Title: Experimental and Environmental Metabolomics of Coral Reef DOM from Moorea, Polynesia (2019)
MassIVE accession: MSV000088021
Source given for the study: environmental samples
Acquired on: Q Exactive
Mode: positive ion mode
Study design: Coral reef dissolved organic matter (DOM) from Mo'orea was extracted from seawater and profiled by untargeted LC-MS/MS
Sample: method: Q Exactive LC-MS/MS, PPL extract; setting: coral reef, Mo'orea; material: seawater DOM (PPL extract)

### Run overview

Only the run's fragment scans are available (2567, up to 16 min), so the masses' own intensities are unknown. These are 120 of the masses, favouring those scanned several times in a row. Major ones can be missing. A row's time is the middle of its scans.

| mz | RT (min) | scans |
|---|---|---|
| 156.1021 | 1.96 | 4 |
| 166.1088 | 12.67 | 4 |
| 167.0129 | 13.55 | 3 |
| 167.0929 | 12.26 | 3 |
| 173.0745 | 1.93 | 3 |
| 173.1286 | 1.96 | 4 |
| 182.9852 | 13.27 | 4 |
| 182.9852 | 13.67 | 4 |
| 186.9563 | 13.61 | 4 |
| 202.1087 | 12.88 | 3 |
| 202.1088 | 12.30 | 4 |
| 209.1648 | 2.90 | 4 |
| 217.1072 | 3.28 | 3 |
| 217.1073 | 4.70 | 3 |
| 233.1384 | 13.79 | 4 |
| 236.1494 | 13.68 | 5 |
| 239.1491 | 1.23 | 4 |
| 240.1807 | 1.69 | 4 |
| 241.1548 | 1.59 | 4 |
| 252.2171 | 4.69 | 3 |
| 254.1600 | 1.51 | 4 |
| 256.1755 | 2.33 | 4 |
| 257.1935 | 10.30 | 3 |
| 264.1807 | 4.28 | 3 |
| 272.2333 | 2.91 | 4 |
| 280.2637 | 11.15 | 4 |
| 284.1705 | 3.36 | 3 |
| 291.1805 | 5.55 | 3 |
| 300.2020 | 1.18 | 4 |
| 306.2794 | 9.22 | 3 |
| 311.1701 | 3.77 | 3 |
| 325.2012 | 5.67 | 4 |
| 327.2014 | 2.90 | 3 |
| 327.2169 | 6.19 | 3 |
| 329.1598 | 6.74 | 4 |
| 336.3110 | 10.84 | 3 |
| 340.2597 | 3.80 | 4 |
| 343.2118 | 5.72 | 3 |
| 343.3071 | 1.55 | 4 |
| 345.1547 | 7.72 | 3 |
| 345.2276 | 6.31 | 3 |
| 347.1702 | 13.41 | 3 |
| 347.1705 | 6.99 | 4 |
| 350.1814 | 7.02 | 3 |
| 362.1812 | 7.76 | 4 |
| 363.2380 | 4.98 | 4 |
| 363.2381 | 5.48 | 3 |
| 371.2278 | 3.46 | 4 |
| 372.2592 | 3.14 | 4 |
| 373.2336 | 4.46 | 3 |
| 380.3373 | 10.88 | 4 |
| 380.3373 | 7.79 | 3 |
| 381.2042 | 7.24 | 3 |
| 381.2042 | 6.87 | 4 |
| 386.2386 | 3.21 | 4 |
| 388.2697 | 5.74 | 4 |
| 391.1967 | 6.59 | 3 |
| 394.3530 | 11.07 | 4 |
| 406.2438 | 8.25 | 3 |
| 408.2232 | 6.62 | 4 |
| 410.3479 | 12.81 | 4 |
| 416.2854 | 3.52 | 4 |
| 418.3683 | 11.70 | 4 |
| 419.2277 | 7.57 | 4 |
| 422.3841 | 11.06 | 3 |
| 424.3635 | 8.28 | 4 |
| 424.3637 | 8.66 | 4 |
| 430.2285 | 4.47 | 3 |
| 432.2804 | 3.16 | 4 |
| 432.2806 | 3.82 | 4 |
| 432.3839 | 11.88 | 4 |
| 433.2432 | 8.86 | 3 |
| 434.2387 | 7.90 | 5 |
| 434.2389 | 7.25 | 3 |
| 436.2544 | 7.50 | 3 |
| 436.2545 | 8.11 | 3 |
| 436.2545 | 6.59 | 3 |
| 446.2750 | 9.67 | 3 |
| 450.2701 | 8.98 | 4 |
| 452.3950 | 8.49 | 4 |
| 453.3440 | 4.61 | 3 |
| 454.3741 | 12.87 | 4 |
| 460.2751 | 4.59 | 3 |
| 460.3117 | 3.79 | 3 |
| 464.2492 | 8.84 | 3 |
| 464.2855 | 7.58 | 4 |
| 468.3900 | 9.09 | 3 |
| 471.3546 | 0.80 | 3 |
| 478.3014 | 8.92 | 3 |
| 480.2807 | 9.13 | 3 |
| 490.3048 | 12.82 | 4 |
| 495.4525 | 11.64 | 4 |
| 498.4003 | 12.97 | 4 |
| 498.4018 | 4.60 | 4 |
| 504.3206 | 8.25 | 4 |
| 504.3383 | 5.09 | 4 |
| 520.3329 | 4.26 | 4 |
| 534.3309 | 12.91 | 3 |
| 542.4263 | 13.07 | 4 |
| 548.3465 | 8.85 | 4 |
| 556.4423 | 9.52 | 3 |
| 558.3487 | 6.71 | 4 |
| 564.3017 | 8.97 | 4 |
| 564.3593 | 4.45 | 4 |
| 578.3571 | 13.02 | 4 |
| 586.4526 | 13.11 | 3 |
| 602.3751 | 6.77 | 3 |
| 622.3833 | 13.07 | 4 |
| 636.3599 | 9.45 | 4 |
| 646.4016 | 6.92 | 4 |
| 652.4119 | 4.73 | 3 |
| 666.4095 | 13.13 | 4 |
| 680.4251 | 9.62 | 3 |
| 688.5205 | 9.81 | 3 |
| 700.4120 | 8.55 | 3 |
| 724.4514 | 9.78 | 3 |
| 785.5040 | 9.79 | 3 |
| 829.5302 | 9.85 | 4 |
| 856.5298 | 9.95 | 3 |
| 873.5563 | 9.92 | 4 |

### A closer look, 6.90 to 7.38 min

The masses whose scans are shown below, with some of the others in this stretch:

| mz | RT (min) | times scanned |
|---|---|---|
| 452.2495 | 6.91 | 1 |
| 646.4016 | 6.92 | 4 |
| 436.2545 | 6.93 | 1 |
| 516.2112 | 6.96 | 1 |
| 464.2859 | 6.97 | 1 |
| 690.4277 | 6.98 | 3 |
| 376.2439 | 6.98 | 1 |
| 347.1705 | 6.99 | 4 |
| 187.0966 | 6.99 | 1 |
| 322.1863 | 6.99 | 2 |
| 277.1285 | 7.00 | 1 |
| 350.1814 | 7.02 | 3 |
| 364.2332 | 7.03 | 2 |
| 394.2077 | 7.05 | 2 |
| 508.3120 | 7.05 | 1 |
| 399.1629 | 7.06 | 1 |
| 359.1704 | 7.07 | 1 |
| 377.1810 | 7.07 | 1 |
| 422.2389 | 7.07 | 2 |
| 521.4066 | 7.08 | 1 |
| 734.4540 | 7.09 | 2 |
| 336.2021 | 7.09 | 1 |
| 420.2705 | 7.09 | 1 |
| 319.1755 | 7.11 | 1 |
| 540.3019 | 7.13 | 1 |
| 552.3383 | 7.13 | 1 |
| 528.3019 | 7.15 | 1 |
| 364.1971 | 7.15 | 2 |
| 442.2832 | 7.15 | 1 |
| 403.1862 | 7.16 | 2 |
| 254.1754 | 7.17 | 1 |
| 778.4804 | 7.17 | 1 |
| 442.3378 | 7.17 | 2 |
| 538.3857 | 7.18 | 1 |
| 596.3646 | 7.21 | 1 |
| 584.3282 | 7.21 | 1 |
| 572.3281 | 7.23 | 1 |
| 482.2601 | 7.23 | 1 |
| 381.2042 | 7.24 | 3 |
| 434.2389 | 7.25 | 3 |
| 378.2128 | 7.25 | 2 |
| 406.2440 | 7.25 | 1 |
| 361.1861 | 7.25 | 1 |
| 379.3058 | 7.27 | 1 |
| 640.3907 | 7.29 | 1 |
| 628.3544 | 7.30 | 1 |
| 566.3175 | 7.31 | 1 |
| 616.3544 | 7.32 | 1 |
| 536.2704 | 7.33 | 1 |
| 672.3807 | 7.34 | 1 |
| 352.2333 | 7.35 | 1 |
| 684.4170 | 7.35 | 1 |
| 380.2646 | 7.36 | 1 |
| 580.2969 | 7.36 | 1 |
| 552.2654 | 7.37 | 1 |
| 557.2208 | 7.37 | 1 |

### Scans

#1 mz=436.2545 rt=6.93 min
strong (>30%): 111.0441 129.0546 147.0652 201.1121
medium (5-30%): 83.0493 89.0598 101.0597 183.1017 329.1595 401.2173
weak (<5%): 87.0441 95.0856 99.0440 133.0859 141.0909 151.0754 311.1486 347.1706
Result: [M+NH4]+ of C20H34O9; best candidate, uncertain: (AA-BD)2 linear, O=C(O)CCCCC(=O)OCCCCOC(=O)CCCCC(=O)OCCCCO. Class: Hydroxy acids and derivatives.
Peak formulas, by exact mass:
  401.2173 = C20H33O8+
  201.1121 = C10H17O4+
  183.1017 = C10H15O3+
  151.0754 = C9H11O2+
  147.0652 = C6H11O4+
  129.0546 = C6H9O3+
  111.0441 = C6H7O2+
  101.0597 = C5H9O2+
  89.0598 = C4H9O2+
  83.0493 = C5H7O+
Structure candidates for C20H34O9 [M+NH4]+, most likely first:
  (AA-BD)2 linear, O=C(O)CCCCC(=O)OCCCCOC(=O)CCCCC(=O)OCCCCO 0.63
  something else 0.37

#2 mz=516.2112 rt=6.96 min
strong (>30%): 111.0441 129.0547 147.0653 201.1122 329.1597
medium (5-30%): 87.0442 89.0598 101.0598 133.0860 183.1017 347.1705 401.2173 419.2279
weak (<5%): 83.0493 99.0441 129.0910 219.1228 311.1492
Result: C20H38NO12S+; most likely C20H34O12S as [M+NH4]+. No structure assigned.
Peak formulas, by exact mass:
  419.2279 = C20H35O9+
  347.1705 = C16H27O8+
  329.1597 = C16H25O7+
  201.1122 = C10H17O4+
  183.1017 = C10H15O3+
  147.0653 = C6H11O4+
  129.0547 = C6H9O3+
  111.0441 = C6H7O2+
  101.0598 = C5H9O2+
  89.0598 = C4H9O2+
  87.0442 = C4H7O2+

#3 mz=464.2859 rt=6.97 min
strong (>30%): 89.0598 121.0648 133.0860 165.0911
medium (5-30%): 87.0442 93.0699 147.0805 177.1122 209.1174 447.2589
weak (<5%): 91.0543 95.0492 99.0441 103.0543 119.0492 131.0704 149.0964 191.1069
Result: [M+NH4]+ of C22H38O9; best candidate, uncertain: OCCOCCOCCOCCOCCOCCOCCOCCOc1ccccc1. Class: Phenol ethers.
Peak formulas, by exact mass:
  447.2589 = C22H39O9+
  209.1174 = C12H17O3+
  177.1122 = C8H17O4+
  165.0911 = C10H13O2+
  147.0805 = C10H11O+
  121.0648 = C8H9O+
  95.0492 = C6H7O+
  93.0699 = C7H9+
  91.0543 = C7H7+
  89.0598 = C4H9O2+
  87.0442 = C4H7O2+
Structure candidates for C22H38O9 [M+NH4]+, most likely first:
  OCCOCCOCCOCCOCCOCCOCCOCCOc1ccccc1 0.68
  something else 0.32

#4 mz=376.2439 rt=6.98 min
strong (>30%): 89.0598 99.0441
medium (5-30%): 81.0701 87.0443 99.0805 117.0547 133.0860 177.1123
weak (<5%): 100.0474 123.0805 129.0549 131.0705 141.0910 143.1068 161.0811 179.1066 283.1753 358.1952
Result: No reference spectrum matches. Candidate ion formulas, none certain: C17H34N3O6+ 0.16. Fragments with one fitting formula: 117.0547 C5H9O3+, 99.0805 C6H11O+, 99.0441 C5H7O2+, 89.0598 C4H9O2+, 87.0443 C4H7O2+, 81.0701 C6H9+. Commonly read as 89.0598 (polyethylene glycol unit), though other structures fit.

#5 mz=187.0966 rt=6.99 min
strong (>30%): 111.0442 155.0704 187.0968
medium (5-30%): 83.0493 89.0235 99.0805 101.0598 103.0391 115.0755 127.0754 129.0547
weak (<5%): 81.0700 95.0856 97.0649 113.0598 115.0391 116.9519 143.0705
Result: C9H15O4+; most likely C9H14O4 as [M+H]+. No structure assigned.
Peak formulas, by exact mass:
  187.0968 = precursor
  155.0704 = C8H11O3+
  129.0547 = C6H9O3+
  127.0754 = C7H11O2+
  115.0755 = C6H11O2+
  111.0442 = C6H7O2+
  103.0391 = C4H7O3+
  101.0598 = C5H9O2+
  99.0805 = C6H11O+
  89.0235 = C3H5O3+
  83.0493 = C5H7O+

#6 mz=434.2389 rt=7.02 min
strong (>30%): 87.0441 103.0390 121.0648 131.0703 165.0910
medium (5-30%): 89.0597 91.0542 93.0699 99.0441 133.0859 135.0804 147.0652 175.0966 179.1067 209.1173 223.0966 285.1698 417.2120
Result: [M+NH4]+ of C20H32O9; best candidate, uncertain: O=C(O)COCCOCCOCCOCCOCCOCCOc1ccccc1.
Peak formulas, by exact mass:
  417.2120 = C20H33O9+
  285.1698 = C15H25O5+
  223.0966 = C12H15O4+
  209.1173 = C12H17O3+
  179.1067 = C11H15O2+
  175.0966 = C8H15O4+
  165.0910 = C10H13O2+
  147.0652 = C6H11O4+
  135.0804 = C9H11O+
  131.0703 = C6H11O3+
  121.0648 = C8H9O+
  103.0390 = C4H7O3+
  99.0441 = C5H7O2+
  93.0699 = C7H9+
  91.0542 = C7H7+
  89.0597 = C4H9O2+
  87.0441 = C4H7O2+
Structure candidates for C20H32O9 [M+NH4]+, most likely first:
  O=C(O)COCCOCCOCCOCCOCCOCCOc1ccccc1 0.53
  something else 0.47

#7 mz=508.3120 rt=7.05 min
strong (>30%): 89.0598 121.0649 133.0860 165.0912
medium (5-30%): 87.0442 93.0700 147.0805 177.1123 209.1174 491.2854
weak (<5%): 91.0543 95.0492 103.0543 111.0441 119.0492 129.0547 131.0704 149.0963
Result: [M+NH4]+ of C24H42O10, probably OCCOCCOCCOCCOCCOCCOCCOCCOCCOc1ccccc1. Class: Phenol ethers.
Peak formulas, by exact mass:
  491.2854 = C24H43O10+
  209.1174 = C12H17O3+
  177.1123 = C8H17O4+
  165.0912 = C10H13O2+
  147.0805 = C10H11O+
  121.0649 = C8H9O+
  95.0492 = C6H7O+
  93.0700 = C7H9+
  91.0543 = C7H7+
  89.0598 = C4H9O2+
  87.0442 = C4H7O2+
Structure candidates for C24H42O10 [M+NH4]+, most likely first:
  OCCOCCOCCOCCOCCOCCOCCOCCOCCOc1ccccc1 0.76
  something else 0.24

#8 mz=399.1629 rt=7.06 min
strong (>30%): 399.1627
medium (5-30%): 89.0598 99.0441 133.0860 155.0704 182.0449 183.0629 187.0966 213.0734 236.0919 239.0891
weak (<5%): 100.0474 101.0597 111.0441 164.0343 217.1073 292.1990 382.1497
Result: C17H28NaO9+; most likely C17H28O9 as [M+Na]+. No structure assigned.
Peak formulas, by exact mass:
  399.1627 = precursor
  239.0891 = C10H16NaO5+
  217.1073 = C10H17O5+
  213.0734 = C8H14NaO5+
  187.0966 = C9H15O4+
  183.0629 = C7H12NaO4+
  155.0704 = C8H11O3+
  111.0441 = C6H7O2+
  101.0597 = C5H9O2+
  99.0441 = C5H7O2+
  89.0598 = C4H9O2+

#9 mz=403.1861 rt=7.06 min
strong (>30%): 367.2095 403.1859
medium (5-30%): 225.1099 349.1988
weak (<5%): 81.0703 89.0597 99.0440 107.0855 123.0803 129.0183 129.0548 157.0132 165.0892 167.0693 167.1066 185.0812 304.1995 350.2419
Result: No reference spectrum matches. No formula scored well. Precursor loses HCl to 367.2095. Fragments with one fitting formula: 129.0183 C5H5O4+.

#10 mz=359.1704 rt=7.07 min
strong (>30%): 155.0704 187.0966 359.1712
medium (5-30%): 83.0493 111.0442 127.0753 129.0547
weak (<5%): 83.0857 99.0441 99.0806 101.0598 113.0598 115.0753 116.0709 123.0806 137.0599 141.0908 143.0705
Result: Comes out with scan 8, and together they fit one molecule, C17H28O9, as [M+Na]+ there and [M+H-H2O]+ here. That would make the ion C17H27O8+.
Peak formulas, by exact mass:
  359.1712 = precursor
  187.0966 = C9H15O4+
  155.0704 = C8H11O3+
  129.0547 = C6H9O3+
  127.0753 = C7H11O2+
  111.0442 = C6H7O2+
  83.0493 = C5H7O+

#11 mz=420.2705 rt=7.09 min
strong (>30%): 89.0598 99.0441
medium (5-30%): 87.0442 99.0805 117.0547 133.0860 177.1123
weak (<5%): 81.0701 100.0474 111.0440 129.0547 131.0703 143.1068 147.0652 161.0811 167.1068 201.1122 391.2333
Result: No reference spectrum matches. Candidate ion formulas, none certain: C19H38N3O7+ 0.35. Fragments with one fitting formula: 117.0547 C5H9O3+, 99.0805 C6H11O+, 99.0441 C5H7O2+, 89.0598 C4H9O2+, 87.0442 C4H7O2+. Commonly read as 89.0598 (polyethylene glycol unit), though other structures fit.

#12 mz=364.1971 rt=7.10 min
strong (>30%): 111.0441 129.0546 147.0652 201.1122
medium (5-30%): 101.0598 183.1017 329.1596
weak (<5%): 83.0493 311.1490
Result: [M+NH4]+ of C16H26O8; a weak lead is 6-[4-(5-carboxypentanoyloxy)butoxy]-6-oxohexanoic acid, O=C(O)CCCCC(=O)OCCCCOC(=O)CCCCC(=O)O or something close to it. Class: Carboxylic acids and derivatives.
Peak formulas, by exact mass:
  329.1596 = C16H25O7+
  201.1122 = C10H17O4+
  183.1017 = C10H15O3+
  147.0652 = C6H11O4+
  129.0546 = C6H9O3+
  111.0441 = C6H7O2+
  101.0598 = C5H9O2+
  83.0493 = C5H7O+
Structure candidates for C16H26O8 [M+NH4]+, most likely first:
  6-[4-(5-carboxypentanoyloxy)butoxy]-6-oxohexanoic acid, O=C(O)CCCCC(=O)OCCCCOC(=O)CCCCC(=O)O 0.41
  6-[3-(5-carboxypentanoyloxy)butoxy]-6-oxohexanoic acid, CC(CCOC(=O)CCCCC(=O)O)OC(=O)CCCCC(=O)O 0.15
  something else 0.44

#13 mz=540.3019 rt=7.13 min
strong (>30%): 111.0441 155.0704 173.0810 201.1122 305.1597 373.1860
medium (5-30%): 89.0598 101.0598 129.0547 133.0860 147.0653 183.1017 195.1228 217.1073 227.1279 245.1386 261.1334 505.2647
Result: C24H46NO12+; most likely C24H42O12 as [M+NH4]+. No structure assigned. Class: Carboxylic acids and derivatives.
Peak formulas, by exact mass:
  505.2647 = C24H41O11+
  305.1597 = C14H25O7+
  261.1334 = C12H21O6+
  245.1386 = C12H21O5+
  227.1279 = C12H19O4+
  217.1073 = C10H17O5+
  201.1122 = C10H17O4+
  195.1228 = C8H19O5+
  183.1017 = C10H15O3+
  173.0810 = C8H13O4+
  155.0704 = C8H11O3+
  147.0653 = C6H11O4+
  129.0547 = C6H9O3+
  111.0441 = C6H7O2+
  101.0598 = C5H9O2+
  89.0598 = C4H9O2+
Structure candidates for C24H42O12 [M+NH4]+, most likely first:
  O=C(CCCCC(=O)OCCOCCO)OCCCCOC(=O)CCCCC(=O)OCCOCCO (in silico) 0.10
  something else 0.90

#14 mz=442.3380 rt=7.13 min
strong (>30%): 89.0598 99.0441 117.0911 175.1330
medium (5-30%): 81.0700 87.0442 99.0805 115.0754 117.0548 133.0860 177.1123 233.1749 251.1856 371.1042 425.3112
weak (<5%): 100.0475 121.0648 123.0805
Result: [M+NH4]+ of C21H44O8; a weak lead is PPG (7), CC(O)COC(C)COC(C)COC(C)COC(C)COC(C)COC(C)CO or something close to it.
Peak formulas, by exact mass:
  425.3112 = C21H45O8+
  251.1856 = C12H27O5+
  233.1749 = C12H25O4+
  177.1123 = C8H17O4+
  175.1330 = C9H19O3+
  117.0911 = C6H13O2+
  117.0548 = C5H9O3+
  115.0754 = C6H11O2+
  99.0805 = C6H11O+
  99.0441 = C5H7O2+
  89.0598 = C4H9O2+
  87.0442 = C4H7O2+
  81.0700 = C6H9+

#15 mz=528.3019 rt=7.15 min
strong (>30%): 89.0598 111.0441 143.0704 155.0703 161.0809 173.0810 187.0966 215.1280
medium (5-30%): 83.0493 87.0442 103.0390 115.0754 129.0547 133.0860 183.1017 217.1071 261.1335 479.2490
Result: Ion formula probably C23H46NO12+.
Peak formulas, by exact mass:
  479.2490 = C22H39O11+
  261.1335 = C12H21O6+
  217.1071 = C10H17O5+
  215.1280 = C11H19O4+
  187.0966 = C9H15O4+
  183.1017 = C10H15O3+
  173.0810 = C8H13O4+
  161.0809 = C7H13O4+
  155.0703 = C8H11O3+
  143.0704 = C7H11O3+
  129.0547 = C6H9O3+
  115.0754 = C6H11O2+
  111.0441 = C6H7O2+
  103.0390 = C4H7O3+
  89.0598 = C4H9O2+
  87.0442 = C4H7O2+
  83.0493 = C5H7O+

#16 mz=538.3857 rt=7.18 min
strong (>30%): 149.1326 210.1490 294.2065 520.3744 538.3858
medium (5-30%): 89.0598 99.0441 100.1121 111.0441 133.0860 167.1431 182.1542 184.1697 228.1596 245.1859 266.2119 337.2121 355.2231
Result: Ion formula C29H52N3O6+; adduct and structure open.
Peak formulas, by exact mass:
  538.3858 = precursor
  520.3744 = C29H50N3O5+
  355.2231 = C18H31N2O5+
  337.2121 = C18H29N2O4+
  294.2065 = C17H28NO3+
  266.2119 = C16H28NO2+
  245.1859 = C12H25N2O3+
  228.1596 = C12H22NO3+
  210.1490 = C12H20NO2+
  184.1697 = C11H22NO+
  182.1542 = C11H20NO+
  167.1431 = C11H19O+
  149.1326 = C11H17+
  111.0441 = C6H7O2+
  100.1121 = C6H14N+
  99.0441 = C5H7O2+

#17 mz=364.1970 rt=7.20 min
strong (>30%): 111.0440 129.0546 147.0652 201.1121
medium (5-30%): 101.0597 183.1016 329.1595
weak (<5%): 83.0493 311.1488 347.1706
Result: [M+NH4]+ of C16H26O8; a weak lead is 6-[4-(5-carboxypentanoyloxy)butoxy]-6-oxohexanoic acid, O=C(O)CCCCC(=O)OCCCCOC(=O)CCCCC(=O)O or something close to it. Class: Carboxylic acids and derivatives.
Peak formulas, by exact mass:
  329.1595 = C16H25O7+
  201.1121 = C10H17O4+
  183.1016 = C10H15O3+
  147.0652 = C6H11O4+
  129.0546 = C6H9O3+
  111.0440 = C6H7O2+
  101.0597 = C5H9O2+
  83.0493 = C5H7O+
Structure candidates for C16H26O8 [M+NH4]+, most likely first:
  6-[4-(5-carboxypentanoyloxy)butoxy]-6-oxohexanoic acid, O=C(O)CCCCC(=O)OCCCCOC(=O)CCCCC(=O)O 0.41
  6-[3-(5-carboxypentanoyloxy)butoxy]-6-oxohexanoic acid, CC(CCOC(=O)CCCCC(=O)O)OC(=O)CCCCC(=O)O 0.15
  something else 0.44

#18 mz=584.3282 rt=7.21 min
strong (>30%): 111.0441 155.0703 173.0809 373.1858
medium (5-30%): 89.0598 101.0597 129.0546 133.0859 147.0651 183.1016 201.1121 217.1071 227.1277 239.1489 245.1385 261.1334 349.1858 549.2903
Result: Ion formula probably C26H50NO13+. This ion alone may not settle the call.
Peak formulas, by exact mass:
  549.2903 = C26H45O12+
  349.1858 = C16H29O8+
  261.1334 = C12H21O6+
  245.1385 = C12H21O5+
  239.1489 = C10H23O6+
  227.1277 = C12H19O4+
  217.1071 = C10H17O5+
  201.1121 = C10H17O4+
  183.1016 = C10H15O3+
  173.0809 = C8H13O4+
  155.0703 = C8H11O3+
  147.0651 = C6H11O4+
  129.0546 = C6H9O3+
  111.0441 = C6H7O2+
  101.0597 = C5H9O2+
  89.0598 = C4H9O2+

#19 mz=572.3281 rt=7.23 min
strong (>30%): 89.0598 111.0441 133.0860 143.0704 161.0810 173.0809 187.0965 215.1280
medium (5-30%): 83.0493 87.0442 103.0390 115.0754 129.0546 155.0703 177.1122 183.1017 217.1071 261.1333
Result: Ion formula probably C25H50NO13+.
Peak formulas, by exact mass:
  261.1333 = C12H21O6+
  217.1071 = C10H17O5+
  215.1280 = C11H19O4+
  187.0965 = C9H15O4+
  183.1017 = C10H15O3+
  177.1122 = C8H17O4+
  173.0809 = C8H13O4+
  161.0810 = C7H13O4+
  155.0703 = C8H11O3+
  143.0704 = C7H11O3+
  129.0546 = C6H9O3+
  115.0754 = C6H11O2+
  111.0441 = C6H7O2+
  103.0390 = C4H7O3+
  89.0598 = C4H9O2+
  87.0442 = C4H7O2+
  83.0493 = C5H7O+

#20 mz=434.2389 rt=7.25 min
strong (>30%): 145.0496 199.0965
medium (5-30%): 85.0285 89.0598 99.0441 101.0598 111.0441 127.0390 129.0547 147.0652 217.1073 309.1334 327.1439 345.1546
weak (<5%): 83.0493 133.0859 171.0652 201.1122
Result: C20H36NO9+; most likely C20H32O9 as [M+NH4]+. No structure assigned.
Peak formulas, by exact mass:
  345.1546 = C16H25O8+
  217.1073 = C10H17O5+
  199.0965 = C10H15O4+
  147.0652 = C6H11O4+
  145.0496 = C6H9O4+
  129.0547 = C6H9O3+
  127.0390 = C6H7O3+
  111.0441 = C6H7O2+
  101.0598 = C5H9O2+
  99.0441 = C5H7O2+
  89.0598 = C4H9O2+
  85.0285 = C4H5O2+

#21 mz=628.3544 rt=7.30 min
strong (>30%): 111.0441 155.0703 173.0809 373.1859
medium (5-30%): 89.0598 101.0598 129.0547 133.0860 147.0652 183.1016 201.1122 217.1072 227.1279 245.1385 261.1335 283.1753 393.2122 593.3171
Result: Ion formula probably C28H54NO14+. This ion alone may not settle the call.
Peak formulas, by exact mass:
  593.3171 = C28H49O13+
  393.2122 = C18H33O9+
  283.1753 = C12H27O7+
  261.1335 = C12H21O6+
  245.1385 = C12H21O5+
  227.1279 = C12H19O4+
  217.1072 = C10H17O5+
  201.1122 = C10H17O4+
  183.1016 = C10H15O3+
  173.0809 = C8H13O4+
  155.0703 = C8H11O3+
  147.0652 = C6H11O4+
  129.0547 = C6H9O3+
  111.0441 = C6H7O2+
  101.0598 = C5H9O2+
  89.0598 = C4H9O2+

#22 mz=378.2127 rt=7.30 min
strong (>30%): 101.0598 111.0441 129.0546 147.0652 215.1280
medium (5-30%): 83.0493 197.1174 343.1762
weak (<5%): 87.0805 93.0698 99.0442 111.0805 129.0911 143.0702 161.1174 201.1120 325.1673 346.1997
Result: C17H32NO8+; most likely C17H28O8 as [M+NH4]+. No structure assigned. Class: Carboxylic acids and derivatives.
Peak formulas, by exact mass:
  343.1762 = C17H27O7+
  215.1280 = C11H19O4+
  197.1174 = C11H17O3+
  147.0652 = C6H11O4+
  129.0546 = C6H9O3+
  111.0441 = C6H7O2+
  101.0598 = C5H9O2+
  83.0493 = C5H7O+

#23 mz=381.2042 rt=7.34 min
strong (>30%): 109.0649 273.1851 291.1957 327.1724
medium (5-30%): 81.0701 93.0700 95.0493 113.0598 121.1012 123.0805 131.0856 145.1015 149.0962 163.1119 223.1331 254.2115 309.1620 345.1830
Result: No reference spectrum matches. Candidate ion formulas, none certain: C22H30NaO4+ 0.10. Precursor loses 2 H2O to 345.1830, 3 H2O to 327.1724. Fragments with one fitting formula: 163.1119 C11H15O+, 149.0962 C10H13O+, 145.1015 C11H13+, 131.0856 C10H11+, 123.0805 C8H11O+, 121.1012 C9H13+, 113.0598 C6H9O2+, 109.0649 C7H9O+, 95.0493 C6H7O+, 93.0700 C7H9+, 81.0701 C6H9+.

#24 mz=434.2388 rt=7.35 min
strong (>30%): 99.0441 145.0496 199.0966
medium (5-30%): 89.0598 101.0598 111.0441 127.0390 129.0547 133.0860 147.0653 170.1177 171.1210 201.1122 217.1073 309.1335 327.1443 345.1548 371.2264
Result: C20H36NO9+; most likely C20H32O9 as [M+NH4]+. No structure assigned.
Peak formulas, by exact mass:
  345.1548 = C16H25O8+
  217.1073 = C10H17O5+
  201.1122 = C10H17O4+
  199.0966 = C10H15O4+
  170.1177 = C9H16NO2+
  147.0653 = C6H11O4+
  145.0496 = C6H9O4+
  129.0547 = C6H9O3+
  127.0390 = C6H7O3+
  111.0441 = C6H7O2+
  101.0598 = C5H9O2+
  99.0441 = C5H7O2+
  89.0598 = C4H9O2+

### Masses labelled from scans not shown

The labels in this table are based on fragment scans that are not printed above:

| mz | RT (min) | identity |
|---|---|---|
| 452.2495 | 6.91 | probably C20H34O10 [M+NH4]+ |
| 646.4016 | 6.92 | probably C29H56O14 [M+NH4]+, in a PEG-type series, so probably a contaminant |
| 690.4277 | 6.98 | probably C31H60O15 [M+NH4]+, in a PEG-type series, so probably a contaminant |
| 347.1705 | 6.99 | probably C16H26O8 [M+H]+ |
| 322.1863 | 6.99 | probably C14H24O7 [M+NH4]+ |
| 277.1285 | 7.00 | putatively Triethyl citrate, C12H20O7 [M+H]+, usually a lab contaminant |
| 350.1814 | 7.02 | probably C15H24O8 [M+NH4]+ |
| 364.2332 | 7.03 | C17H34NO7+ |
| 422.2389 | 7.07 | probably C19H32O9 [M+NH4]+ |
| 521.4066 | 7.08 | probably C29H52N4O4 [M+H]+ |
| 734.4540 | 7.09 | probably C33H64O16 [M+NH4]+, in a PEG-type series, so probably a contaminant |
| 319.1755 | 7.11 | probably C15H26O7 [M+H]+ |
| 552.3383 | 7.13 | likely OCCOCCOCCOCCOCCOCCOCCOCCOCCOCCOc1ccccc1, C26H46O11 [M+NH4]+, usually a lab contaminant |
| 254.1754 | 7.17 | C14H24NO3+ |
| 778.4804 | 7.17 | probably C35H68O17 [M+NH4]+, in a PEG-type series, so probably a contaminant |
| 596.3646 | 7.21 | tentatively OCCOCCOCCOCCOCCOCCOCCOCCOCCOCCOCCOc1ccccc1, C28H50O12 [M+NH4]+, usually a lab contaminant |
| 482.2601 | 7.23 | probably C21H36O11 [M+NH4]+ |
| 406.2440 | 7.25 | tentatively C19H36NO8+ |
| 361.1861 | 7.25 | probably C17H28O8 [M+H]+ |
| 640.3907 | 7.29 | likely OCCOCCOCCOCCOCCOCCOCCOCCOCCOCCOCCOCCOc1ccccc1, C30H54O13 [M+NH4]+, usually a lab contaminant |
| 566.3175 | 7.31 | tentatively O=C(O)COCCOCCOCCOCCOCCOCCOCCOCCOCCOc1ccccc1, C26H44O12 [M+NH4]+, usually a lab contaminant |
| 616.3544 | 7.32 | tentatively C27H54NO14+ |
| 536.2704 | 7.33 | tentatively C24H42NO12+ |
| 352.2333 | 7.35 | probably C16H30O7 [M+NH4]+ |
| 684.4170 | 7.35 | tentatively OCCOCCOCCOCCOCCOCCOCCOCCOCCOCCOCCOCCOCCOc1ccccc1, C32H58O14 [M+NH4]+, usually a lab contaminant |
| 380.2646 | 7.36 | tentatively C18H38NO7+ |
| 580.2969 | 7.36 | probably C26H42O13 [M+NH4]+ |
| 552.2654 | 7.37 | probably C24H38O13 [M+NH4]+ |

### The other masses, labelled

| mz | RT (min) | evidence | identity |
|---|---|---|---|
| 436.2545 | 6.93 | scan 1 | tentatively (AA-BD)2 linear, C20H34O9 [M+NH4]+, usually a lab contaminant |
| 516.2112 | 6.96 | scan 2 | probably C20H34O12S [M+NH4]+ |
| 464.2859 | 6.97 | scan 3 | tentatively OCCOCCOCCOCCOCCOCCOCCOCCOc1ccccc1, C22H38O9 [M+NH4]+, usually a lab contaminant |
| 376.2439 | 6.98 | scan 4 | unassigned |
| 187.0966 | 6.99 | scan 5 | probably C9H14O4 [M+H]+ |
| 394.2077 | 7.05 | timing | probably [M+NH4]+ of the molecule that gives 399.1629 (C17H28O9) |
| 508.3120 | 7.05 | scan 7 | likely OCCOCCOCCOCCOCCOCCOCCOCCOCCOc1ccccc1, C24H42O10 [M+NH4]+, usually a lab contaminant |
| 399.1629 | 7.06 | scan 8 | probably C17H28O9 [M+Na]+ |
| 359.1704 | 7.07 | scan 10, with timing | probably [M+H-H2O]+ of the molecule that gives 399.1629 (C17H28O9) |
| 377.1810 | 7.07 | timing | probably [M+H]+ of the molecule that gives 399.1629 (C17H28O9) |
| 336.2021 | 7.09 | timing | probably [M+NH4]+ of the molecule that gives 319.1755 (C15H26O7) |
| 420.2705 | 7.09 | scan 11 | unassigned |
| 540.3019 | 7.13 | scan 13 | probably C24H42O12 [M+NH4]+, in a PEG-type series, so probably a contaminant |
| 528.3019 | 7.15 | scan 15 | tentatively C23H46NO12+ |
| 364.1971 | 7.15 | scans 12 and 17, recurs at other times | tentatively 6-[4-(5-carboxypentanoyloxy)butoxy]-6-oxohexanoic acid or an isomer, C16H26O8 [M+NH4]+, usually a lab contaminant (perhaps background, or a peak's tail) |
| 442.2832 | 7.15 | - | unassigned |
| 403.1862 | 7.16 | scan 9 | unassigned |
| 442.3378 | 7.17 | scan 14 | tentatively PPG (7) or an isomer, C21H44O8 [M+NH4]+, usually a lab contaminant |
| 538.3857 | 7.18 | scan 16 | C29H52N3O6+ |
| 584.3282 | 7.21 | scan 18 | tentatively C26H50NO13+, in a PEG-type series, so probably a contaminant |
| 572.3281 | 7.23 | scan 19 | tentatively C25H50NO13+ |
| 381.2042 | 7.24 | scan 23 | unassigned |
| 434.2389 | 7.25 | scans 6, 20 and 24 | tentatively O=C(O)COCCOCCOCCOCCOCCOCCOc1ccccc1, C20H32O9 [M+NH4]+, usually a lab contaminant |
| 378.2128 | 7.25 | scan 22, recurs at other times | probably C17H28O8 [M+NH4]+ (perhaps background, or a peak's tail) |
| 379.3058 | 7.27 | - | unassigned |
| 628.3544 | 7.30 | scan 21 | tentatively C28H54NO14+, in a PEG-type series, so probably a contaminant |
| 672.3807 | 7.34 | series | likely an ethoxylated polymer, in a series with steps of C2H4O |
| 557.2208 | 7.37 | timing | probably [M+Na]+ of the molecule that gives 552.2654 (C24H38O13) |

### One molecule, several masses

- At 7.06 min, 4 masses probably come from one molecule, C17H28O9: 399.1629 [M+Na]+, 377.1810 [M+H]+, 394.2077 [M+NH4]+ and 359.1704 [M+H-H2O]+.
- At 7.11 min, 2 masses probably come from one molecule, C15H26O7: 319.1755 [M+H]+ and 336.2021 [M+NH4]+.
- At 7.37 min, 2 masses probably come from one molecule, C24H38O13: 552.2654 [M+NH4]+ and 557.2208 [M+Na]+.